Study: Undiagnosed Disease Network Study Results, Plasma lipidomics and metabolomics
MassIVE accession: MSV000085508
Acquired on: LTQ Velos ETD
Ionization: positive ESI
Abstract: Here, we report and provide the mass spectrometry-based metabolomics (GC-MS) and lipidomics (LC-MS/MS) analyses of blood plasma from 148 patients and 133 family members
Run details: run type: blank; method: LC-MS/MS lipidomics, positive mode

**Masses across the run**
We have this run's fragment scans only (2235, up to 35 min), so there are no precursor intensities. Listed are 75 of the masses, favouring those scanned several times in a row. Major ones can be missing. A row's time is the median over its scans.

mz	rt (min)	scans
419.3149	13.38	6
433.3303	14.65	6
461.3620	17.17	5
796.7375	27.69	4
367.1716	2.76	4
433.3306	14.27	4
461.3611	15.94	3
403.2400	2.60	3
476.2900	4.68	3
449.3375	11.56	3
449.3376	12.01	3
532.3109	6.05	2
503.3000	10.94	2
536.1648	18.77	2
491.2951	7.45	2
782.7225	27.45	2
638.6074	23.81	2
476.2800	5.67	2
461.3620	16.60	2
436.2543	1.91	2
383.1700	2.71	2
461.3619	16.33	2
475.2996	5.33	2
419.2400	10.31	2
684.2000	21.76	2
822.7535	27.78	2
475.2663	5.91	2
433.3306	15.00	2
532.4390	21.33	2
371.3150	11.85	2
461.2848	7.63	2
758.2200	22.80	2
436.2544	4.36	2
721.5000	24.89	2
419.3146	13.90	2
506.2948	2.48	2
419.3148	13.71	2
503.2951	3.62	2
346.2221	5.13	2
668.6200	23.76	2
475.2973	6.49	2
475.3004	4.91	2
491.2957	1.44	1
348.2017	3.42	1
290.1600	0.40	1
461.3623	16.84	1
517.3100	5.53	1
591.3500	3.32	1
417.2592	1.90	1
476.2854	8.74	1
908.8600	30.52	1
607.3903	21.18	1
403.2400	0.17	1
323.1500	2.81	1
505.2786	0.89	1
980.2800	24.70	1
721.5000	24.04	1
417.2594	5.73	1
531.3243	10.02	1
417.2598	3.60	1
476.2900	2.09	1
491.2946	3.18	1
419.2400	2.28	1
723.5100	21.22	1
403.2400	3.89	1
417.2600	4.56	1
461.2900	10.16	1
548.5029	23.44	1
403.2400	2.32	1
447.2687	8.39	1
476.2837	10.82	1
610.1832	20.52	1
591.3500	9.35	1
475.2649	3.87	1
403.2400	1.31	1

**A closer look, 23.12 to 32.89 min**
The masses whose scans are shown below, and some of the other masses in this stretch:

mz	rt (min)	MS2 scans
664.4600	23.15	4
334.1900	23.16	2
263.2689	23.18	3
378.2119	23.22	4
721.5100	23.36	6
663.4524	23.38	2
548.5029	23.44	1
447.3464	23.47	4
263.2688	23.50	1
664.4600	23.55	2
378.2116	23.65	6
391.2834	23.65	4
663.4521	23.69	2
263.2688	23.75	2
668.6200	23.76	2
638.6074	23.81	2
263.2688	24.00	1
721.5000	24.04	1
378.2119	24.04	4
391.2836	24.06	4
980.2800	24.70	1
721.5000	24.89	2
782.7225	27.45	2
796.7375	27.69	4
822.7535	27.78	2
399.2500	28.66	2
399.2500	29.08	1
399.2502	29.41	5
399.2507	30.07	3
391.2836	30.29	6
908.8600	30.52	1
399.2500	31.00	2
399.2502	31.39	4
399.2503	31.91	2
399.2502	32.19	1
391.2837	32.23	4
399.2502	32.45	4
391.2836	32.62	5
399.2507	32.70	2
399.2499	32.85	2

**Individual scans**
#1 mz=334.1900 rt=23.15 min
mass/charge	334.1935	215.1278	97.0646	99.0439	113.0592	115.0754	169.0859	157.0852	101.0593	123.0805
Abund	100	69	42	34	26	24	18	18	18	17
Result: No annotation.

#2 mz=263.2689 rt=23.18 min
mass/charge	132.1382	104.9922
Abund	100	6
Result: Tentative composition C14H35N2O2+.
Peaks:
- 132.1382 C7H18NO+ loss of C7H17NO

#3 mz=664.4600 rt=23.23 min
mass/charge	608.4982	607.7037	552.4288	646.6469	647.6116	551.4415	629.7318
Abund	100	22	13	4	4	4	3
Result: Tentative composition C42H64O4P+. The selected precursor is its M+1 isotope peak.

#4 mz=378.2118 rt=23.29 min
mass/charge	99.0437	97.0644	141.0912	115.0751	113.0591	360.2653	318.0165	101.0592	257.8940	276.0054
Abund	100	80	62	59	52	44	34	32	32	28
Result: Tentative composition C17H32NO8+.
Peaks:
- 97.0644 C6H9O+
- 99.0437 C5H7O2+
- 101.0592 C5H9O2+
- 113.0591 C6H9O2+
- 115.0751 C6H11O2+
- 141.0912 C8H13O2+

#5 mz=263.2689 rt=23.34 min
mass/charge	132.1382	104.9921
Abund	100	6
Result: Tentative composition C14H35N2O2+.
Peaks:
- 132.1382 C7H18NO+ loss of C7H17NO

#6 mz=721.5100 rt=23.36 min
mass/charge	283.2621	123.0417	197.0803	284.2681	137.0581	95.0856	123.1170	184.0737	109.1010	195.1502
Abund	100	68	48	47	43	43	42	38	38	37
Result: A weak lead: PS O-31:2, C37H70NO9P, [M+NH4]+.
Peaks:
- 95.0856 C7H11+
- 109.1010 C8H13+
- 123.1170 C9H15+
- 184.0737 C5H15NO4P+
- 197.0803 C10H13O4+
- 283.2621 C18H35O2+

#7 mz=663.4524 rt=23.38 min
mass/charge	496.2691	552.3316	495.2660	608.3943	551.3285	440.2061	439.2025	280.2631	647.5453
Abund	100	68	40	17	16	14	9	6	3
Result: [M+H]+ of C42H63O4P, probably Tris(2,4-di-tert-butylphenyl)phosphate, CC(C)(C)c1ccc(OP(=O)(Oc2ccc(C(C)(C)C)cc2C(C)(C)C)Oc2ccc(C(C)(C)C)cc2C(C)(C)C)c(C(C)(C)C)c1. Class: Organic phosphoric acids and derivatives.
Peaks:
- 439.2025 C26H32O4P+
- 495.2660 C30H40O4P+ loss of C12H24
- 551.3285 C34H48O4P+ loss of C8H16
- 552.3316 C34H49O4P+•
- 608.3943 C38H57O4P+•
Possible structures for C42H63O4P [M+H]+ (probability):
- Tris(2,4-di-tert-butylphenyl)phosphate, CC(C)(C)c1ccc(OP(=O)(Oc2ccc(C(C)(C)C)cc2C(C)(C)C)Oc2ccc(C(C)(C)C)cc2C(C)(C)C)c(C(C)(C)C)c1: 0.82
- not listed: 0.18

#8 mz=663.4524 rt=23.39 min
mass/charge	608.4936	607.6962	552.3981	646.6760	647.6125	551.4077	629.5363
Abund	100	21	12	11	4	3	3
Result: Ion formula C42H64O4P+; adduct and structure open. A better scan would help confirm this. Some main peaks are unassigned, so the spectrum may be mixed.

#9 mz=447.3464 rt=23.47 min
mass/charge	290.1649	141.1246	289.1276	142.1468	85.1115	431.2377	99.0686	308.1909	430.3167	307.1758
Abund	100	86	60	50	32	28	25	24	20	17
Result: Tentative composition C28H47O4+. A better scan would help confirm this. Some main peaks are unassigned, so the spectrum may be mixed.

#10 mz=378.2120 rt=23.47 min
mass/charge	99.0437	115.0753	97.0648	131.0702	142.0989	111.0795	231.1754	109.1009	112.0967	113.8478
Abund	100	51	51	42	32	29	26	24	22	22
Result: Fragments with one fitting formula: 109.1009 C8H13+. Tentative formulas, best first: C17H32NO8+, score 0.35.

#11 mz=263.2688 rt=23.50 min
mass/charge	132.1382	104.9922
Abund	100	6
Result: Tentative composition C14H35N2O2+.
Peaks:
- 132.1382 C7H18NO+ loss of C7H17NO

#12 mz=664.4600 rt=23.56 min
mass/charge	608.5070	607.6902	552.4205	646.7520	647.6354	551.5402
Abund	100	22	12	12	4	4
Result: Tentative composition C42H64O4P+. The selected precursor is its M+1 isotope peak.

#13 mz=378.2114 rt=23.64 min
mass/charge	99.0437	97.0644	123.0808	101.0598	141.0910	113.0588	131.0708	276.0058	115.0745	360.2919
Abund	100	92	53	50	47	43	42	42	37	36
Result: Tentative formulas, best first: C17H32NO8+, score 0.57. If right, neutral C17H28O8, [M+NH4]+. Assuming C17H32NO8+: assigned product ions: 141.0910 C8H13O2+, 131.0708 C6H11O3+, 123.0808 C8H11O+, 115.0745 C6H11O2+, 113.0588 C6H9O2+, 101.0598 C5H9O2+, 99.0437 C5H7O2+, 97.0644 C6H9O+.

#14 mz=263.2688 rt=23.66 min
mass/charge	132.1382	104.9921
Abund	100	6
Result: Tentative composition C14H35N2O2+.
Peaks:
- 132.1382 C7H18NO+ loss of C7H17NO

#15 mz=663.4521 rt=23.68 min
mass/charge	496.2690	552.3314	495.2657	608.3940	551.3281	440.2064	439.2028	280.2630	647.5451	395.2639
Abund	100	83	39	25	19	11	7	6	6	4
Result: [M+H]+ of C42H63O4P, probably Tris(2,4-di-tert-butylphenyl)phosphate, CC(C)(C)c1ccc(OP(=O)(Oc2ccc(C(C)(C)C)cc2C(C)(C)C)Oc2ccc(C(C)(C)C)cc2C(C)(C)C)c(C(C)(C)C)c1. Class: Organic phosphoric acids and derivatives.
Peaks:
- 439.2028 C26H32O4P+
- 495.2657 C30H40O4P+ loss of C12H24
- 551.3281 C34H48O4P+ loss of C8H16
- 552.3314 C34H49O4P+•
- 608.3940 C38H57O4P+•
Possible structures for C42H63O4P [M+H]+ (probability):
- Tris(2,4-di-tert-butylphenyl)phosphate, CC(C)(C)c1ccc(OP(=O)(Oc2ccc(C(C)(C)C)cc2C(C)(C)C)Oc2ccc(C(C)(C)C)cc2C(C)(C)C)c(C(C)(C)C)c1: 0.82
- not listed: 0.18

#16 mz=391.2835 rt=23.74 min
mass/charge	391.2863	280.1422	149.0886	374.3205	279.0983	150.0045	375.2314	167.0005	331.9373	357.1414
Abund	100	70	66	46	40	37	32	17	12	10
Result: Tentative composition C24H39O4+. A better scan would help confirm this. Some main peaks are unassigned, so the spectrum may be mixed.

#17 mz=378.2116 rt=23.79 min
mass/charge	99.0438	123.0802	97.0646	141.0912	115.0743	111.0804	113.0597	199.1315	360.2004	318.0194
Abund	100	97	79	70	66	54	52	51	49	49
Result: Tentative composition C17H32NO8+.
Peaks:
- 97.0646 C6H9O+
- 99.0438 C5H7O2+
- 111.0804 C7H11O+
- 113.0597 C6H9O2+
- 115.0743 C6H11O2+
- 123.0802 C8H11O+
- 141.0912 C8H13O2+
- 199.1315 C11H19O3+ loss of C6H13NO5
- 360.2004 C17H30NO7+ loss of H2O

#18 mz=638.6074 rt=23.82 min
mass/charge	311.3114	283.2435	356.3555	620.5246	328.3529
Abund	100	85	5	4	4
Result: Ion formula C40H80NO4+; adduct and structure open. A better scan would help confirm this.

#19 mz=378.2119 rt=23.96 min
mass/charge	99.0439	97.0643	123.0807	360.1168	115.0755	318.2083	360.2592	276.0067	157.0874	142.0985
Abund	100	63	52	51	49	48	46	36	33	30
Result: Tentative formulas, best first: C17H32NO8+, score 0.20.

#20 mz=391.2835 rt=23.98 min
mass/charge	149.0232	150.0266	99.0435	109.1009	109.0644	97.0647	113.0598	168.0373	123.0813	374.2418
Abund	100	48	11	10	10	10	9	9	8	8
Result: Ion C24H39O4+, likely [M+H]+ of C24H38O4; structure open. Class: Benzene and substituted derivatives.
Peaks:
- 97.0647 C6H9O+
- 99.0435 C5H7O2+
- 109.0644 C7H9O+
- 109.1009 C8H13+
- 113.0598 C6H9O2+
- 123.0813 C8H11O+
- 149.0232 C8H5O3+

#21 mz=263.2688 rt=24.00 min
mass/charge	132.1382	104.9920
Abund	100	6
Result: Tentative composition C14H35N2O2+.
Peaks:
- 132.1382 C7H18NO+ loss of C7H17NO

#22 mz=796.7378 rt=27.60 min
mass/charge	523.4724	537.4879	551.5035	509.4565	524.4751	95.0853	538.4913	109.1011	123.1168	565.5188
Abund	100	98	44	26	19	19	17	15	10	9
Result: Lipid: TG 46:0 (C49H94O6, [M+NH4]+).
Peaks:
- 95.0853 C7H11+
- 109.1011 C8H13+
- 123.1168 C9H15+
- 509.4565 C32H61O4+
- 523.4724 C33H63O4+
- 537.4879 C34H65O4+
- 551.5035 C35H67O4+
- 565.5188 C36H69O4+

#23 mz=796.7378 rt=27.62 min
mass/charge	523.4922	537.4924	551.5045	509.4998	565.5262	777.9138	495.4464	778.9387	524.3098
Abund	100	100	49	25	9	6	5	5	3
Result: Ion formula C49H98NO6+; adduct and structure open.
Peaks:
- 551.5045 C35H67O4+

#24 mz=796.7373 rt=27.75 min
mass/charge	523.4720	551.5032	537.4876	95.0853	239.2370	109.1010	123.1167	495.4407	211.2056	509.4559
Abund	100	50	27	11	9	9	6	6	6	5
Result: [M+NH4]+ of TG 46:0, C49H94O6 (rule-based lipid annotation).
Peaks:
- 95.0853 C7H11+
- 109.1010 C8H13+
- 123.1167 C9H15+
- 211.2056 C14H27O+
- 239.2370 C16H31O+
- 495.4407 C31H59O4+
- 509.4559 C32H61O4+
- 523.4720 C33H63O4+
- 537.4876 C34H65O4+
- 551.5032 C35H67O4+

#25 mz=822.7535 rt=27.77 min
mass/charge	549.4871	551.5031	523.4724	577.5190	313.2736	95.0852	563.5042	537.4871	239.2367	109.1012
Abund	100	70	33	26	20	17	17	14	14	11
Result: Lipid: TG 48:1 (C51H96O6, [M+NH4]+).
Peaks:
- 95.0852 C7H11+
- 109.1012 C8H13+
- 239.2367 C16H31O+
- 313.2736 C19H37O3+
- 523.4724 C33H63O4+
- 537.4871 C34H65O4+
- 549.4871 C35H65O4+
- 551.5031 C35H67O4+
- 563.5042 C36H67O4+
- 577.5190 C37H69O4+

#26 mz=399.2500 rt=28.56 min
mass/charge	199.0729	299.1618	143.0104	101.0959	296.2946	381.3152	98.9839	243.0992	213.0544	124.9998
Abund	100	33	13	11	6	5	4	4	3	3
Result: C18H39O7P, [M+H]+: Tri(butoxyethyl)phosphate or an isomer (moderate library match). CCCCOCCOP(=O)(OCCOCCCC)OCCOCCCC.
Peaks:
- 98.9839 H4O4P+
- 101.0959 C6H13O+
- 124.9998 C2H6O4P+
- 143.0104 C2H8O5P+
- 199.0729 C6H16O5P+
- 243.0992 C8H20O6P+ loss of C10H20O
- 299.1618 C12H28O6P+ loss of C6H12O

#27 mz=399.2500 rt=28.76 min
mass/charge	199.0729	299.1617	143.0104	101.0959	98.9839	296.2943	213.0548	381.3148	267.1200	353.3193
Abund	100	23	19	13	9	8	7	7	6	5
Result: Tentative: Tri(butoxyethyl)phosphate (C18H39O7P, [M+H]+), O(CCCC)CCOP(=O)(OCCOCCCC)OCCOCCCC, or a close isomer. Belongs to Organic acids and derivatives > Organic phosphoric acids and derivatives.
Peaks:
- 98.9839 H4O4P+
- 101.0959 C6H13O+
- 143.0104 C2H8O5P+
- 199.0729 C6H16O5P+
- 299.1617 C12H28O6P+ loss of C6H12O

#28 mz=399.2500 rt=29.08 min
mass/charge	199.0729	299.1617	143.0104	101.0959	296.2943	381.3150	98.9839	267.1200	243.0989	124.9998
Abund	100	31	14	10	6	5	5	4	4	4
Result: Formula C18H39O7P, ion [M+H]+. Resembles Tri(butoxyethyl)phosphate (CCCCOCCOP(=O)(OCCOCCCC)OCCOCCCC) but not peak for peak; possibly an isomer. Belongs to Organic acids and derivatives > Organic phosphoric acids and derivatives.
Peaks:
- 98.9839 H4O4P+
- 101.0959 C6H13O+
- 124.9998 C2H6O4P+
- 143.0104 C2H8O5P+
- 199.0729 C6H16O5P+
- 243.0989 C8H20O6P+ loss of C10H20O
- 299.1617 C12H28O6P+ loss of C6H12O

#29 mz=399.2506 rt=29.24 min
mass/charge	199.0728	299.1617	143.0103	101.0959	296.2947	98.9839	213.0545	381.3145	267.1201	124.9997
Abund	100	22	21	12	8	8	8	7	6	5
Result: Tentative: Tri(butoxyethyl)phosphate (C18H39O7P, [M+H]+), CCCCOCCOP(=O)(OCCOCCCC)OCCOCCCC, or a close isomer. Belongs to Organic acids and derivatives > Organic phosphoric acids and derivatives.
Peaks:
- 98.9839 H4O4P+
- 101.0959 C6H13O+
- 124.9997 C2H6O4P+
- 143.0103 C2H8O5P+
- 199.0728 C6H16O5P+
- 299.1617 C12H28O6P+ loss of C6H12O

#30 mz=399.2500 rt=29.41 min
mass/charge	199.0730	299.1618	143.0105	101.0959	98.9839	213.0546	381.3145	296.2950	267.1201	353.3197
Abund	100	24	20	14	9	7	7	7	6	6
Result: Formula C18H39O7P, ion [M+H]+. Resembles Tri(butoxyethyl)phosphate (CCCCOCCOP(=O)(OCCOCCCC)OCCOCCCC) but not peak for peak; possibly an isomer.
Peaks:
- 98.9839 H4O4P+
- 101.0959 C6H13O+
- 143.0105 C2H8O5P+
- 199.0730 C6H16O5P+
- 299.1618 C12H28O6P+ loss of C6H12O

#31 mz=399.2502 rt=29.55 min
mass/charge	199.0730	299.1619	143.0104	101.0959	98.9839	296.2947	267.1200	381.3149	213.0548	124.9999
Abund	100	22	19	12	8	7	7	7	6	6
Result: Tentative: Tri(butoxyethyl)phosphate (C18H39O7P, [M+H]+), CCCCOCCOP(=O)(OCCOCCCC)OCCOCCCC, or a close isomer.
Peaks:
- 98.9839 H4O4P+
- 101.0959 C6H13O+
- 124.9999 C2H6O4P+
- 143.0104 C2H8O5P+
- 199.0730 C6H16O5P+
- 299.1619 C12H28O6P+ loss of C6H12O

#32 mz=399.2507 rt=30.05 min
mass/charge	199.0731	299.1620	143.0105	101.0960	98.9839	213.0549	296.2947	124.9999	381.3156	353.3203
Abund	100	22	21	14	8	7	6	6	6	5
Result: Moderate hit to Tri(butoxyethyl)phosphate, CCCCOCCOP(=O)(OCCOCCCC)OCCOCCCC; C18H39O7P as [M+H]+. The formula is firmer than the structure. Compound class: Organic acids and derivatives > Organic phosphoric acids and derivatives.
Peaks:
- 98.9839 H4O4P+
- 101.0960 C6H13O+
- 124.9999 C2H6O4P+
- 143.0105 C2H8O5P+
- 199.0731 C6H16O5P+
- 299.1620 C12H28O6P+ loss of C6H12O

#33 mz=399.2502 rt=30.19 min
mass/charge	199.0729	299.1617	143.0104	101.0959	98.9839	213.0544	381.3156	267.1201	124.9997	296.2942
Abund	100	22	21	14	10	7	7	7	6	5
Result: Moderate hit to Tri(butoxyethyl)phosphate, CCCCOCCOP(=O)(OCCOCCCC)OCCOCCCC; C18H39O7P as [M+H]+. The formula is firmer than the structure.
Peaks:
- 98.9839 H4O4P+
- 101.0959 C6H13O+
- 124.9997 C2H6O4P+
- 143.0104 C2H8O5P+
- 199.0729 C6H16O5P+
- 299.1617 C12H28O6P+ loss of C6H12O

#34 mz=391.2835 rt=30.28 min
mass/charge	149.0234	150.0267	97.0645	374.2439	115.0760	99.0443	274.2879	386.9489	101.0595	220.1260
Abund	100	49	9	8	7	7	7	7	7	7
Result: Ion formula C24H39O4+; adduct and structure open. Class: Benzene and substituted derivatives.
Peaks:
- 97.0645 C6H9O+
- 99.0443 C5H7O2+
- 101.0595 C5H9O2+
- 115.0760 C6H11O2+
- 149.0234 C8H5O3+
Possible structures for C24H38O4 [M+H]+ (probability):
- Di-n-2-propylpentylphthalate, CCCC(CCC)COC(=O)c1ccccc1C(=O)OCC(CCC)CCC: 0.04
- Dioctyl Phthalate, CCCCCCCCOC(=O)c1ccccc1C(=O)OCCCCCCCC: 0.04
- Diisooctyl phthalate, CC(C)CCCCCOC(=O)c1ccccc1C(=O)OCCCCCC(C)C: 0.03
- not listed: 0.89

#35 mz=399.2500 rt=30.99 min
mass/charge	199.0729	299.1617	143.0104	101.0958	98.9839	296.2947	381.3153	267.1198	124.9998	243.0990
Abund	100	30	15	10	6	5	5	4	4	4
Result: C18H39O7P, [M+H]+: Tri(butoxyethyl)phosphate or an isomer (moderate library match). CCCCOCCOP(=O)(OCCOCCCC)OCCOCCCC.
Peaks:
- 98.9839 H4O4P+
- 101.0958 C6H13O+
- 124.9998 C2H6O4P+
- 143.0104 C2H8O5P+
- 199.0729 C6H16O5P+
- 243.0990 C8H20O6P+ loss of C10H20O
- 299.1617 C12H28O6P+ loss of C6H12O

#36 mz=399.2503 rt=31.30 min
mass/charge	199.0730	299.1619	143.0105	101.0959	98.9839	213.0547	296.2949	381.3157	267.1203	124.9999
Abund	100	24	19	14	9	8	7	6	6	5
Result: Level 3: C18H39O7P | [M+H]+ | Tri(butoxyethyl)phosphate or isomer | CCCCOCCOP(=O)(OCCOCCCC)OCCOCCCC. (Organic acids and derivatives > Organic phosphoric acids and derivatives).
Peaks:
- 98.9839 H4O4P+
- 101.0959 C6H13O+
- 124.9999 C2H6O4P+
- 143.0105 C2H8O5P+
- 199.0730 C6H16O5P+
- 299.1619 C12H28O6P+ loss of C6H12O

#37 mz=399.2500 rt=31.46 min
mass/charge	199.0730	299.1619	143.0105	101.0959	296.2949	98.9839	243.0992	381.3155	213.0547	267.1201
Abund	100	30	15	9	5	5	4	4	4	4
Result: C18H39O7P, [M+H]+: Tri(butoxyethyl)phosphate or an isomer (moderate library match). CCCCOCCOP(=O)(OCCOCCCC)OCCOCCCC. Class: Organic acids and derivatives > Organic phosphoric acids and derivatives.
Peaks:
- 98.9839 H4O4P+
- 101.0959 C6H13O+
- 143.0105 C2H8O5P+
- 199.0730 C6H16O5P+
- 243.0992 C8H20O6P+ loss of C10H20O
- 299.1619 C12H28O6P+ loss of C6H12O

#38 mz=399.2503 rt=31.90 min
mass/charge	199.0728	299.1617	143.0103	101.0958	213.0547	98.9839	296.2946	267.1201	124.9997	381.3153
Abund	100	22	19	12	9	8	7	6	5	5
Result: Tentative: Tri(butoxyethyl)phosphate (C18H39O7P, [M+H]+), CCCCOCCOP(=O)(OCCOCCCC)OCCOCCCC, or a close isomer.
Peaks:
- 98.9839 H4O4P+
- 101.0958 C6H13O+
- 124.9997 C2H6O4P+
- 143.0103 C2H8O5P+
- 199.0728 C6H16O5P+
- 299.1617 C12H28O6P+ loss of C6H12O

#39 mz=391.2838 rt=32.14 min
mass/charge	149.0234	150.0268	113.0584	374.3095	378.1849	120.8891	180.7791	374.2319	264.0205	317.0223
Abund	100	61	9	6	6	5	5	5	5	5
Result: Ion formula C24H39O4+; adduct and structure open. Class: Benzene and substituted derivatives.
Peaks:
- 113.0584 C6H9O2+
- 149.0234 C8H5O3+
Possible structures for C24H38O4 [M+H]+ (probability):
- Dioctyl Phthalate, CCCCCCCCOC(=O)c1ccccc1C(=O)OCCCCCCCC: 0.06
- Di-n-2-propylpentylphthalate, CCCC(CCC)COC(=O)c1ccccc1C(=O)OCC(CCC)CCC: 0.04
- Diisooctyl phthalate, CC(C)CCCCCOC(=O)c1ccccc1C(=O)OCCCCCC(C)C: 0.04
- not listed: 0.86

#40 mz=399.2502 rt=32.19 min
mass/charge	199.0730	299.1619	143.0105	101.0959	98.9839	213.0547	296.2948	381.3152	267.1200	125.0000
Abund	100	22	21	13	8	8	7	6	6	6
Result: [M+H]+ of C18H39O7P. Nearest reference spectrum Tri(butoxyethyl)phosphate, CCCCOCCOP(=O)(OCCOCCCC)OCCOCCCC; the fit is partial, so an isomer is as likely. Compound class: Organic acids and derivatives / Organic phosphoric acids and derivatives.
Peaks:
- 98.9839 H4O4P+
- 101.0959 C6H13O+
- 125.0000 C2H6O4P+
- 143.0105 C2H8O5P+
- 199.0730 C6H16O5P+
- 299.1619 C12H28O6P+ loss of C6H12O

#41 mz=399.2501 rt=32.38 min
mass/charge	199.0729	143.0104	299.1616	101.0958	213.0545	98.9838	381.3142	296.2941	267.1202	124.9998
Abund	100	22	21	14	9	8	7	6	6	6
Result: Formula C18H39O7P, ion [M+H]+. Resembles Tri(butoxyethyl)phosphate (CCCCOCCOP(=O)(OCCOCCCC)OCCOCCCC) but not peak for peak; possibly an isomer.
Peaks:
- 98.9838 H4O4P+
- 101.0958 C6H13O+
- 124.9998 C2H6O4P+
- 143.0104 C2H8O5P+
- 199.0729 C6H16O5P+
- 299.1616 C12H28O6P+ loss of C6H12O

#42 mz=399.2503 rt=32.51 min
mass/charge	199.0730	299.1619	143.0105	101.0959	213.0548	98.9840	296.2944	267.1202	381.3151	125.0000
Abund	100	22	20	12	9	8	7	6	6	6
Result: Tentative: Tri(butoxyethyl)phosphate (C18H39O7P, [M+H]+), CCCCOCCOP(=O)(OCCOCCCC)OCCOCCCC, or a close isomer.
Peaks:
- 98.9840 H4O4P+
- 101.0959 C6H13O+
- 125.0000 C2H6O4P+
- 143.0105 C2H8O5P+
- 199.0730 C6H16O5P+
- 299.1619 C12H28O6P+ loss of C6H12O

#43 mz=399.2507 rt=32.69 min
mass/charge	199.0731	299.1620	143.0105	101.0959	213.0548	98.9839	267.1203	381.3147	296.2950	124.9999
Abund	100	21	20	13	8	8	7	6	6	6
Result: [M+H]+ of C18H39O7P. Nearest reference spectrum Tri(butoxyethyl)phosphate, CCCCOCCOP(=O)(OCCOCCCC)OCCOCCCC; the fit is partial, so an isomer is as likely. Belongs to Organic acids and derivatives / Organic phosphoric acids and derivatives.
Peaks:
- 98.9839 H4O4P+
- 101.0959 C6H13O+
- 124.9999 C2H6O4P+
- 143.0105 C2H8O5P+
- 199.0731 C6H16O5P+
- 299.1620 C12H28O6P+ loss of C6H12O

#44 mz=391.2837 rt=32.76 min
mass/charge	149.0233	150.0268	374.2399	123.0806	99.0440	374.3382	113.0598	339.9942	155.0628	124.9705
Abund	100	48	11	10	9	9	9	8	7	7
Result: Ion formula C24H39O4+; adduct and structure open. Class: Benzene and substituted derivatives.
Peaks:
- 99.0440 C5H7O2+
- 113.0598 C6H9O2+
- 123.0806 C8H11O+
- 149.0233 C8H5O3+
Possible structures for C24H38O4 [M+H]+ (probability):
- Dioctyl Phthalate, CCCCCCCCOC(=O)c1ccccc1C(=O)OCCCCCCCC: 0.05
- Di-n-2-propylpentylphthalate, CCCC(CCC)COC(=O)c1ccccc1C(=O)OCC(CCC)CCC: 0.04
- Diisooctyl phthalate, CC(C)CCCCCOC(=O)c1ccccc1C(=O)OCCCCCC(C)C: 0.04
- not listed: 0.87

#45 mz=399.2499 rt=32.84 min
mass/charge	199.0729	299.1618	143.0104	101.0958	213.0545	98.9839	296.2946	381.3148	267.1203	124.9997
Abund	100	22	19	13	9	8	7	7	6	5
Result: Formula C18H39O7P, ion [M+H]+. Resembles Tri(butoxyethyl)phosphate (CCCCOCCOP(=O)(OCCOCCCC)OCCOCCCC) but not peak for peak; possibly an isomer. (Organic acids and derivatives > Organic phosphoric acids and derivatives).
Peaks:
- 98.9839 H4O4P+
- 101.0958 C6H13O+
- 124.9997 C2H6O4P+
- 143.0104 C2H8O5P+
- 199.0729 C6H16O5P+
- 299.1618 C12H28O6P+ loss of C6H12O

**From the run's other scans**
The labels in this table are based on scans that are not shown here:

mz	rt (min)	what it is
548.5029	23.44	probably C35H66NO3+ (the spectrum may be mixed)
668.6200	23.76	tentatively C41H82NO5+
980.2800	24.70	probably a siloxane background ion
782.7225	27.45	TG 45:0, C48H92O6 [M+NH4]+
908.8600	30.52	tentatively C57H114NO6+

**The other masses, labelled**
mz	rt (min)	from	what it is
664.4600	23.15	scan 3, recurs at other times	perhaps an isotope peak of C42H64O4P+ (perhaps background, or a peak's tail)
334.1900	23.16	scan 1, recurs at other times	no label (perhaps background, or a peak's tail)
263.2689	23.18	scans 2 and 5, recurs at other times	tentatively C14H35N2O2+ (perhaps background, or a peak's tail)
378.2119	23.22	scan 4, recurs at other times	tentatively C17H32NO8+ (perhaps background, or a peak's tail)
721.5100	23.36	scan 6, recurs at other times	tentatively PS O-31:2, C37H70NO9P [M+NH4]+ (perhaps background, or a peak's tail)
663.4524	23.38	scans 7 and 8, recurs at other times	likely Tris(2,4-di-tert-butylphenyl)phosphate, C42H63O4P [M+H]+, usually a lab contaminant (perhaps background, or a peak's tail)
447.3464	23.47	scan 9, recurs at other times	tentatively C28H47O4+ (the spectrum may be mixed) (perhaps background, or a peak's tail)
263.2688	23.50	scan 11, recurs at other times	tentatively C14H35N2O2+ (perhaps background, or a peak's tail)
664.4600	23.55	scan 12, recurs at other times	perhaps an isotope peak of C42H64O4P+ (perhaps background, or a peak's tail)
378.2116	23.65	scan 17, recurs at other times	tentatively C17H32NO8+ (perhaps background, or a peak's tail)
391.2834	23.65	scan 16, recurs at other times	tentatively C24H39O4+ (the spectrum may be mixed) (perhaps background, or a peak's tail)
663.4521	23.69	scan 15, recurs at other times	likely Tris(2,4-di-tert-butylphenyl)phosphate, C42H63O4P [M+H]+, usually a lab contaminant (perhaps background, or a peak's tail)
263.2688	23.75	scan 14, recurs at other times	tentatively C14H35N2O2+ (perhaps background, or a peak's tail)
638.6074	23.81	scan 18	probably C40H80NO4+
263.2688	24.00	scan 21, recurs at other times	tentatively C14H35N2O2+ (perhaps background, or a peak's tail)
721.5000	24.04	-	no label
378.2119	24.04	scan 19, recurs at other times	no label (perhaps background, or a peak's tail)
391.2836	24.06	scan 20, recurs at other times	probably C24H38O4 [M+H]+ (perhaps background, or a peak's tail)
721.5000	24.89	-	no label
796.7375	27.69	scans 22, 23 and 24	TG 46:0, C49H94O6 [M+NH4]+
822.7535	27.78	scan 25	TG 48:1, C51H96O6 [M+NH4]+
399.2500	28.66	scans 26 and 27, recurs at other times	tentatively Tri(butoxyethyl)phosphate or an isomer, C18H39O7P [M+H]+, usually a lab contaminant (perhaps background, or a peak's tail)
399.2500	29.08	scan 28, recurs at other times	tentatively Tri(butoxyethyl)phosphate or an isomer, C18H39O7P [M+H]+, usually a lab contaminant (perhaps background, or a peak's tail)
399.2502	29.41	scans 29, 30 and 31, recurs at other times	tentatively Tri(butoxyethyl)phosphate or an isomer, C18H39O7P [M+H]+, usually a lab contaminant (perhaps background, or a peak's tail)
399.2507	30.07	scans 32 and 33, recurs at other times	tentatively Tri(butoxyethyl)phosphate or an isomer, C18H39O7P [M+H]+, usually a lab contaminant (perhaps background, or a peak's tail)
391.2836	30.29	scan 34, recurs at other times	C24H39O4+ (perhaps background, or a peak's tail)
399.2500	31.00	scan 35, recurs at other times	tentatively Tri(butoxyethyl)phosphate or an isomer, C18H39O7P [M+H]+, usually a lab contaminant (perhaps background, or a peak's tail)
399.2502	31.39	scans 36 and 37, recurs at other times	tentatively Tri(butoxyethyl)phosphate or an isomer, C18H39O7P [M+H]+, usually a lab contaminant (perhaps background, or a peak's tail)
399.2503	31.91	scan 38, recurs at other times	tentatively Tri(butoxyethyl)phosphate or an isomer, C18H39O7P [M+H]+, usually a lab contaminant (perhaps background, or a peak's tail)
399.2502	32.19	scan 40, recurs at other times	tentatively Tri(butoxyethyl)phosphate or an isomer, C18H39O7P [M+H]+, usually a lab contaminant (perhaps background, or a peak's tail)
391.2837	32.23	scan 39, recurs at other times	C24H39O4+ (perhaps background, or a peak's tail)
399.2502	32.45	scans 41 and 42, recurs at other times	tentatively Tri(butoxyethyl)phosphate or an isomer, C18H39O7P [M+H]+, usually a lab contaminant (perhaps background, or a peak's tail)
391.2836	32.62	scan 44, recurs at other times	C24H39O4+ (perhaps background, or a peak's tail)
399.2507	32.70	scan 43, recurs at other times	tentatively Tri(butoxyethyl)phosphate or an isomer, C18H39O7P [M+H]+, usually a lab contaminant (perhaps background, or a peak's tail)
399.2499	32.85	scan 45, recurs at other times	tentatively Tri(butoxyethyl)phosphate or an isomer, C18H39O7P [M+H]+, usually a lab contaminant (perhaps background, or a peak's tail)